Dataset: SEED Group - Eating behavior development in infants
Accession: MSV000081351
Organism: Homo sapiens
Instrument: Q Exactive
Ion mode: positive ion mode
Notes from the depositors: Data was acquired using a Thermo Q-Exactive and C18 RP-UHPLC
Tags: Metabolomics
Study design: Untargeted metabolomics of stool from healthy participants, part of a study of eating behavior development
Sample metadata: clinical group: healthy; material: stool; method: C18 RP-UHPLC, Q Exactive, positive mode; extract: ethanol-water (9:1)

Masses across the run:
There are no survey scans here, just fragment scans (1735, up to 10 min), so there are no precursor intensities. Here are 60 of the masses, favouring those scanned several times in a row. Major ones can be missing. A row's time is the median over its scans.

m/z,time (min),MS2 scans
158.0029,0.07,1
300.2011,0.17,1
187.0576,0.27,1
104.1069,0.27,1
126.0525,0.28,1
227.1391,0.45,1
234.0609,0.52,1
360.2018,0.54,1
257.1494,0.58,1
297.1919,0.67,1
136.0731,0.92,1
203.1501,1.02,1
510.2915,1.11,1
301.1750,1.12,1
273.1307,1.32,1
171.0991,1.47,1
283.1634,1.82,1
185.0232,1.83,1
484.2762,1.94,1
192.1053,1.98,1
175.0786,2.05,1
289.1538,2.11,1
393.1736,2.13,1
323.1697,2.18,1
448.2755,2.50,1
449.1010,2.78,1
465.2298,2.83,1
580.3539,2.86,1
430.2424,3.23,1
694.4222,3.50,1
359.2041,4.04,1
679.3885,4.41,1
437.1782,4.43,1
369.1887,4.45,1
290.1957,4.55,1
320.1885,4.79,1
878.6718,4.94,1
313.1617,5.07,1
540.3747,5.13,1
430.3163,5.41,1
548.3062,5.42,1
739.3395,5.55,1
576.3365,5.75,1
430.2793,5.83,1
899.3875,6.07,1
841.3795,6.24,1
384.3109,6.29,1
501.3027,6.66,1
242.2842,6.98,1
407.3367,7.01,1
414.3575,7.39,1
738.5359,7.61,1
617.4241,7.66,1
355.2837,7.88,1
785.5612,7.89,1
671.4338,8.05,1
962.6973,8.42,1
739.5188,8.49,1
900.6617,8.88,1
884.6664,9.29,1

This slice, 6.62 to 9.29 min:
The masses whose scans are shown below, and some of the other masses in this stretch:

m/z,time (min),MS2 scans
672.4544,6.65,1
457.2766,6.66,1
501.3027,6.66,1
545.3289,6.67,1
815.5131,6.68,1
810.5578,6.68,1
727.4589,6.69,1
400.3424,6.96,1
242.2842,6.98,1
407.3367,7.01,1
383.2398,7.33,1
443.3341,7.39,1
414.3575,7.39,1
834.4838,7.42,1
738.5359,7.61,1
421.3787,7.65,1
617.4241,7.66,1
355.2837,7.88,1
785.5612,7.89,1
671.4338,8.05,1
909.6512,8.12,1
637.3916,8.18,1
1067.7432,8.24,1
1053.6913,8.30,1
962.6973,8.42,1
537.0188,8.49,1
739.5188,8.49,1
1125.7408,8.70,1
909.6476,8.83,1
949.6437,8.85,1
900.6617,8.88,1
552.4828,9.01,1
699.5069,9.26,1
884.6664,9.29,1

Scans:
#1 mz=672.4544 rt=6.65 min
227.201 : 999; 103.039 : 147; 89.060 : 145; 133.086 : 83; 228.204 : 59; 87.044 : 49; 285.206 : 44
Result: Tentatively CCCCCCCCCCCC(=O)OCCOCCOCCOCCOCCOCCOCCOCCOCCOCC(=O)O or a related isomer (C32H62O13, [M+NH4]+). A better scan would help confirm this.
Peak assignments:
- 285.206 C16H29O4+
- 227.201 C14H27O2+
- 103.039 C4H7O3+
- 89.060 C4H9O2+
- 87.044 C4H7O2+

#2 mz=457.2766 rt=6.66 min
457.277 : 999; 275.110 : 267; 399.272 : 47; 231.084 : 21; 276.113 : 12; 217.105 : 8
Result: [M+Na]+ of C22H42O8; probably CCCCCCCCCCCC(=O)OCCOCCOCCOCCOCC(=O)O or a near isomer.
Peak assignments:
- 457.277 precursor
- 399.272 C20H40NaO6+ loss of C2H2O2
- 275.110 C10H20NaO7+ loss of C12H22O
- 231.084 C8H16NaO6+

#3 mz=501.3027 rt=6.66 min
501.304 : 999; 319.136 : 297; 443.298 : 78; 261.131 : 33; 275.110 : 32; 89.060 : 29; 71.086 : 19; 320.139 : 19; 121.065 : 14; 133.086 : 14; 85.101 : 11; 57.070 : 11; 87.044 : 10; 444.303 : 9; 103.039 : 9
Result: Tentatively CCCCCCCCCCCC(=O)OCCOCCOCCOCCOCCOCC(=O)O or a related isomer (C24H46O9, [M+Na]+).
Peak assignments:
- 501.304 precursor
- 443.298 C22H44NaO7+ loss of C2H2O2
- 319.136 C12H24NaO8+ loss of C12H22O
- 275.110 C10H20NaO7+
- 261.131 C10H22NaO6+
- 121.065 C8H9O+
- 89.060 C4H9O2+
- 71.086 C5H11+

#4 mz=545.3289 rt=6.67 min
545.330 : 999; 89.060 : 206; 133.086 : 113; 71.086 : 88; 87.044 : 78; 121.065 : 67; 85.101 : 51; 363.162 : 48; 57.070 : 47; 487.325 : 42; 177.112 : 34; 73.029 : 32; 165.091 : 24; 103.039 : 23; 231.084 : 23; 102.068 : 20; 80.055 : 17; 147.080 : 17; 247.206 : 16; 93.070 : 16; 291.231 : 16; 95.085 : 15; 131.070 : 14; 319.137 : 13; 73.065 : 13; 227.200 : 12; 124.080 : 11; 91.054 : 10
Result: Likely formula C26H50O10 ([M+Na]+, ion C26H50NaO10+).
Peak assignments:
- 545.330 precursor
- 363.162 C14H28NaO9+ loss of C12H22O
- 319.137 C12H24NaO8+
- 247.206 C17H27O+
- 231.084 C8H16NaO6+
- 227.200 C14H27O2+
- 177.112 C8H17O4+
- 165.091 C10H13O2+
- 147.080 C10H11O+
- 131.070 C6H11O3+
- 121.065 C8H9O+
- 103.039 C4H7O3+
- 95.085 C7H11+
- 93.070 C7H9+
- 91.054 C7H7+
- 89.060 C4H9O2+
- 87.044 C4H7O2+
- 85.101 C6H13+
- 73.065 C4H9O+
- 73.029 C3H5O2+
- 71.086 C5H11+
- 57.070 C4H9+
Chance of each structure for C26H50O10 [M+Na]+:
- CCCCCCCCCCCC(=O)OCCOCCOCCOCCOCCOCCOCC(=O)O: 0.43
- not listed: 0.57

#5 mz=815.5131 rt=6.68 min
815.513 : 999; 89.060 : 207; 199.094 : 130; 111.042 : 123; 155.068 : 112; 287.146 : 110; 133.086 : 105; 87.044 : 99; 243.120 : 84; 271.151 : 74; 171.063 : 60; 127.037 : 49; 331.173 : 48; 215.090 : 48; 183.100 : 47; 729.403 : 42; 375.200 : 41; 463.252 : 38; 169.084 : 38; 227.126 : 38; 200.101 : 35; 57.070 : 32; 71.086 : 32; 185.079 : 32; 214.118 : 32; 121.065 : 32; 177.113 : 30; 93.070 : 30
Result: Tentatively CCCCCCCCCc1ccc(OCCOCCOCCOCCOCCOCCOCCOCCOCCOCCOCCOCCOCCO)cc1 or a related isomer (C41H76O14, [M+Na]+).
Peak assignments:
- 815.513 precursor
- 729.403 C35H62NaO14+ loss of C6H14
- 331.173 C14H28NaO7+
- 287.146 C12H24NaO6+
- 271.151 C12H24NaO5+
- 243.120 C10H20NaO5+
- 227.126 C10H20NaO4+
- 215.090 C8H16NaO5+
- 199.094 C8H16NaO4+
- 185.079 C7H14NaO4+
- 183.100 C8H16NaO3+
- 177.113 C8H17O4+
- 171.063 C6H12NaO4+
- 169.084 C7H14NaO3+
- 155.068 C6H12NaO3+
- 127.037 C4H8NaO3+
- 121.065 C8H9O+
- 111.042 C4H8NaO2+
- 93.070 C7H9+
- 89.060 C4H9O2+
- 87.044 C4H7O2+
- 71.086 C5H11+
- 57.070 C4H9+
Chance of each structure for C41H76O14 [M+Na]+:
- CCCCCCCCCc1ccc(OCCOCCOCCOCCOCCOCCOCCOCCOCCOCCOCCOCCOCCO)cc1: 0.32
- CCCCCCC(C)(C)c1ccc(OCCOCCOCCOCCOCCOCCOCCOCCOCCOCCOCCOCCOCCO)cc1: 0.10
- not listed: 0.58

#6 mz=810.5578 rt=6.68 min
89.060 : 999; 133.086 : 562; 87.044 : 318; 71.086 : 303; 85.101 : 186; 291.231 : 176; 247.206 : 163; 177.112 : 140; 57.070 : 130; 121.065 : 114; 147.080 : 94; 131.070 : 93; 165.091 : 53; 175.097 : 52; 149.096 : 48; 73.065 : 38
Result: Comes out with scan 5, and together they fit one molecule, C41H76O14, as [M+Na]+ there and [M+NH4]+ here. Tentatively CCCCCCCCCc1ccc(OCCOCCOCCOCCOCCOCCOCCOCCOCCOCCOCCOCCOCCO)cc1 or a related isomer (C41H76O14, [M+NH4]+).
Peak assignments:
- 291.231 C19H31O2+
- 247.206 C17H27O+
- 177.112 C8H17O4+
- 175.097 C8H15O4+
- 165.091 C10H13O2+
- 149.096 C10H13O+
- 147.080 C10H11O+
- 131.070 C6H11O3+
- 121.065 C8H9O+
- 89.060 C4H9O2+
- 87.044 C4H7O2+
- 85.101 C6H13+
- 71.086 C5H11+
- 57.070 C4H9+
Chance of each structure for C41H76O14 [M+NH4]+:
- CCCCCCCCCc1ccc(OCCOCCOCCOCCOCCOCCOCCOCCOCCOCCOCCOCCOCCO)cc1: 0.23
- CCCCCCC(C)(C)c1ccc(OCCOCCOCCOCCOCCOCCOCCOCCOCCOCCOCCOCCOCCO)cc1: 0.05
- CCC(C)CCC(CC)c1ccc(OCCOCCOCCOCCOCCOCCOCCOCCOCCOCCOCCOCCOCCO)cc1: 0.05
- CCCCCC(C)(CC)c1ccc(OCCOCCOCCOCCOCCOCCOCCOCCOCCOCCOCCOCCOCCO)cc1: 0.03
- not listed: 0.64

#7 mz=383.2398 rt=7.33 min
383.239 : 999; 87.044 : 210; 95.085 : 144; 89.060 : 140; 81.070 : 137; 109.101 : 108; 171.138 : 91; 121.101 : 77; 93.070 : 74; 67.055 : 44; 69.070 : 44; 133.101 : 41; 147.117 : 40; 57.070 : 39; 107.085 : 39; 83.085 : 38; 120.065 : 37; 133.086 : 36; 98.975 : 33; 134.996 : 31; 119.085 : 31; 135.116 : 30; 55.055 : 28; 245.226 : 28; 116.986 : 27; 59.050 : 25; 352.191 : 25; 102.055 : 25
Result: Ion formula probably C19H36NaO6+. This ion alone may not settle the call.
Peak assignments:
- 383.239 precursor
- 245.226 C18H29+
- 171.138 C10H19O2+
- 147.117 C11H15+
- 135.116 C10H15+
- 121.101 C9H13+
- 119.085 C9H11+
- 109.101 C8H13+
- 107.085 C8H11+
- 95.085 C7H11+
- 93.070 C7H9+
- 89.060 C4H9O2+
- 87.044 C4H7O2+
- 83.085 C6H11+
- 81.070 C6H9+
- 69.070 C5H9+
- 67.055 C5H7+
- 59.050 C3H7O+
- 57.070 C4H9+
- 55.055 C4H7+

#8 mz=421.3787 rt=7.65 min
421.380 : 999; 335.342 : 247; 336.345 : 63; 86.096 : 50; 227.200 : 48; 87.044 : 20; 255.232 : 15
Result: Ion formula probably C26H49N2O2+.
Peak assignments:
- 421.380 precursor
- 335.342 C22H43N2+ loss of C4H6O2
- 255.232 C16H31O2+ loss of C10H18N2
- 227.200 C14H27O2+ loss of C12H22N2
- 87.044 C4H7O2+
- 86.096 C5H12N+

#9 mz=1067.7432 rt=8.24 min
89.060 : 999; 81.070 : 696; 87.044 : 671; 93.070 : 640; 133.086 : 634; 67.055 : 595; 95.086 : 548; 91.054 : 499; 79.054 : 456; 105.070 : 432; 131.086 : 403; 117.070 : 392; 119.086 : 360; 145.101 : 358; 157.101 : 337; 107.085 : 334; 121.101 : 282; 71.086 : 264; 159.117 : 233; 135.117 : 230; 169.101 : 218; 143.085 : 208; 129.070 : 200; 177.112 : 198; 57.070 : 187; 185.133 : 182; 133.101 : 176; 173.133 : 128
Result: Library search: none. No formula scored well. By mass alone: 173.133 C13H17+, 169.101 C13H13+, 159.117 C12H15+, 157.101 C12H13+, 145.101 C11H13+, 143.085 C11H11+, 135.117 C10H15+, 131.086 C10H11+, 129.070 C10H9+, 121.101 C9H13+, 119.086 C9H11+, 117.070 C9H9+, 107.085 C8H11+, 105.070 C8H9+, 95.086 C7H11+, 93.070 C7H9+, 91.054 C7H7+, 89.060 C4H9O2+, 87.044 C4H7O2+, 81.070 C6H9+, 79.054 C6H7+, 71.086 C5H11+, 67.055 C5H7+, 57.070 C4H9+.

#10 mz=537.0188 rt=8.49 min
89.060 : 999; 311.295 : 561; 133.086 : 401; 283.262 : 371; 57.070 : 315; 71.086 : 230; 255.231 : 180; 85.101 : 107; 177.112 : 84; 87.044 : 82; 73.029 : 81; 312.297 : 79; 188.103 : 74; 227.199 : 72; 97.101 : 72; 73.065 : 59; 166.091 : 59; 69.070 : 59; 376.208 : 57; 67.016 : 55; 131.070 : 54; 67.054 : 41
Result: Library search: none. No formula scored well. By mass alone: 97.101 C7H13+, 89.060 C4H9O2+, 87.044 C4H7O2+, 85.101 C6H13+, 73.065 C4H9O+, 73.029 C3H5O2+, 71.086 C5H11+, 69.070 C5H9+, 57.070 C4H9+.

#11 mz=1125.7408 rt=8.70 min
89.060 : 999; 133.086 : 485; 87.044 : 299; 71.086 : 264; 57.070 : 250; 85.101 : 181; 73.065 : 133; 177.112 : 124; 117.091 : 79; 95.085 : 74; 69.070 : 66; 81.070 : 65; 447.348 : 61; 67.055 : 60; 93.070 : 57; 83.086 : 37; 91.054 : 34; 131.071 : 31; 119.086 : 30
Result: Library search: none. No formula scored well. By mass alone: 95.085 C7H11+, 93.070 C7H9+, 89.060 C4H9O2+, 87.044 C4H7O2+, 85.101 C6H13+, 81.070 C6H9+, 73.065 C4H9O+, 71.086 C5H11+, 69.070 C5H9+, 67.055 C5H7+, 57.070 C4H9+.

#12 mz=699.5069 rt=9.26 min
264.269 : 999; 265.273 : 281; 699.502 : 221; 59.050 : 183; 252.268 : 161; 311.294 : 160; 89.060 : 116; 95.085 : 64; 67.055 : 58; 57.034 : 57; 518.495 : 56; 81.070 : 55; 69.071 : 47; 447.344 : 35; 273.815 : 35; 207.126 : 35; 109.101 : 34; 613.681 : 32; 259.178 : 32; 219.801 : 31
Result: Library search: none. Formula candidates: C38H72N2O7P+, score 0.11. By mass alone: 95.085 C7H11+, 89.060 C4H9O2+, 81.070 C6H9+, 67.055 C5H7+, 59.050 C3H7O+, 57.034 C3H5O+.

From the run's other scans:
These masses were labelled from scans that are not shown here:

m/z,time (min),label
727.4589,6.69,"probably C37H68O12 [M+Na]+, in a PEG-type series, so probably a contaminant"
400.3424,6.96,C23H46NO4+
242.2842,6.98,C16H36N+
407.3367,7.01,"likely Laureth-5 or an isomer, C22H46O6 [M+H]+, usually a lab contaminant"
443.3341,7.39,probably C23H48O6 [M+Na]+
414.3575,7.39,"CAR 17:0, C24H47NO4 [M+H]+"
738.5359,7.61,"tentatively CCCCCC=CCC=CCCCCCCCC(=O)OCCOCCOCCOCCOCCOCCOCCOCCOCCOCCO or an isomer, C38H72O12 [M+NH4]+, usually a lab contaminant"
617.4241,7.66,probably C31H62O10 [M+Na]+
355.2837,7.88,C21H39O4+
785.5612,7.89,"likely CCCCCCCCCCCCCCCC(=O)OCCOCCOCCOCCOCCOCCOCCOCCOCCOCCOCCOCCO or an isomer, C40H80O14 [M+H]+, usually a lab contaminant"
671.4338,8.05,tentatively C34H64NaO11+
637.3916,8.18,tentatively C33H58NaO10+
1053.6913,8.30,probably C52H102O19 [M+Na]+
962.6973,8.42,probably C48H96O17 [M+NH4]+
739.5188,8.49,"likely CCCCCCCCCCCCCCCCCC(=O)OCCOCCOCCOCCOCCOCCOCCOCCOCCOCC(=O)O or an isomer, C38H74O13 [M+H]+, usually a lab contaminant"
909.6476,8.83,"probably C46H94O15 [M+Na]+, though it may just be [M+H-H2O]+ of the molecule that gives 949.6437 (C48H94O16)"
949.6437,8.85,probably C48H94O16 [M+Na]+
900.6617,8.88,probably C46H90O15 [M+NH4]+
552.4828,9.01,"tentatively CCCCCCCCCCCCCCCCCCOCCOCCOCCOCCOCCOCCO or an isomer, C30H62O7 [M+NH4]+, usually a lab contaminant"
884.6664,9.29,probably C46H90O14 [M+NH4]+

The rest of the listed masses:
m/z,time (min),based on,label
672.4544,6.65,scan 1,"tentatively CCCCCCCCCCCC(=O)OCCOCCOCCOCCOCCOCCOCCOCCOCCOCC(=O)O or an isomer, C32H62O13 [M+NH4]+, usually a lab contaminant"
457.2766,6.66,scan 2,"likely CCCCCCCCCCCC(=O)OCCOCCOCCOCCOCC(=O)O or an isomer, C22H42O8 [M+Na]+, usually a lab contaminant"
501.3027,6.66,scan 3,"tentatively CCCCCCCCCCCC(=O)OCCOCCOCCOCCOCCOCC(=O)O or an isomer, C24H46O9 [M+Na]+, usually a lab contaminant"
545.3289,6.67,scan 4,"probably C26H50O10 [M+Na]+, in a PEG-type series, so probably a contaminant"
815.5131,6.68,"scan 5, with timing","probably [M+Na]+ of the molecule that gives 810.5578 (C41H76O14), usually a lab contaminant"
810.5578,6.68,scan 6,"tentatively CCCCCCCCCc1ccc(OCCOCCOCCOCCOCCOCCOCCOCCOCCOCCOCCOCCOCCO)cc1 or an isomer, C41H76O14 [M+NH4]+, usually a lab contaminant"
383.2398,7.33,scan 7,tentatively C19H36NaO6+
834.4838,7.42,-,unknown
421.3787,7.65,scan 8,tentatively C26H49N2O2+
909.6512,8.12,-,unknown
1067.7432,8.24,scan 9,unknown
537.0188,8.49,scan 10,unknown
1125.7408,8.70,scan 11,unknown
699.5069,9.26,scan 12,unknown

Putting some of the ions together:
- At 6.68 min, 2 masses probably come from one molecule, tentatively CCCCCCCCCc1ccc(OCCOCCOCCOCCOCCOCCOCCOCCOCCOCCOCCOCCOCCO)cc1 or an isomer (C41H76O14), usually a lab contaminant: 810.5578 [M+NH4]+ and 815.5131 [M+Na]+.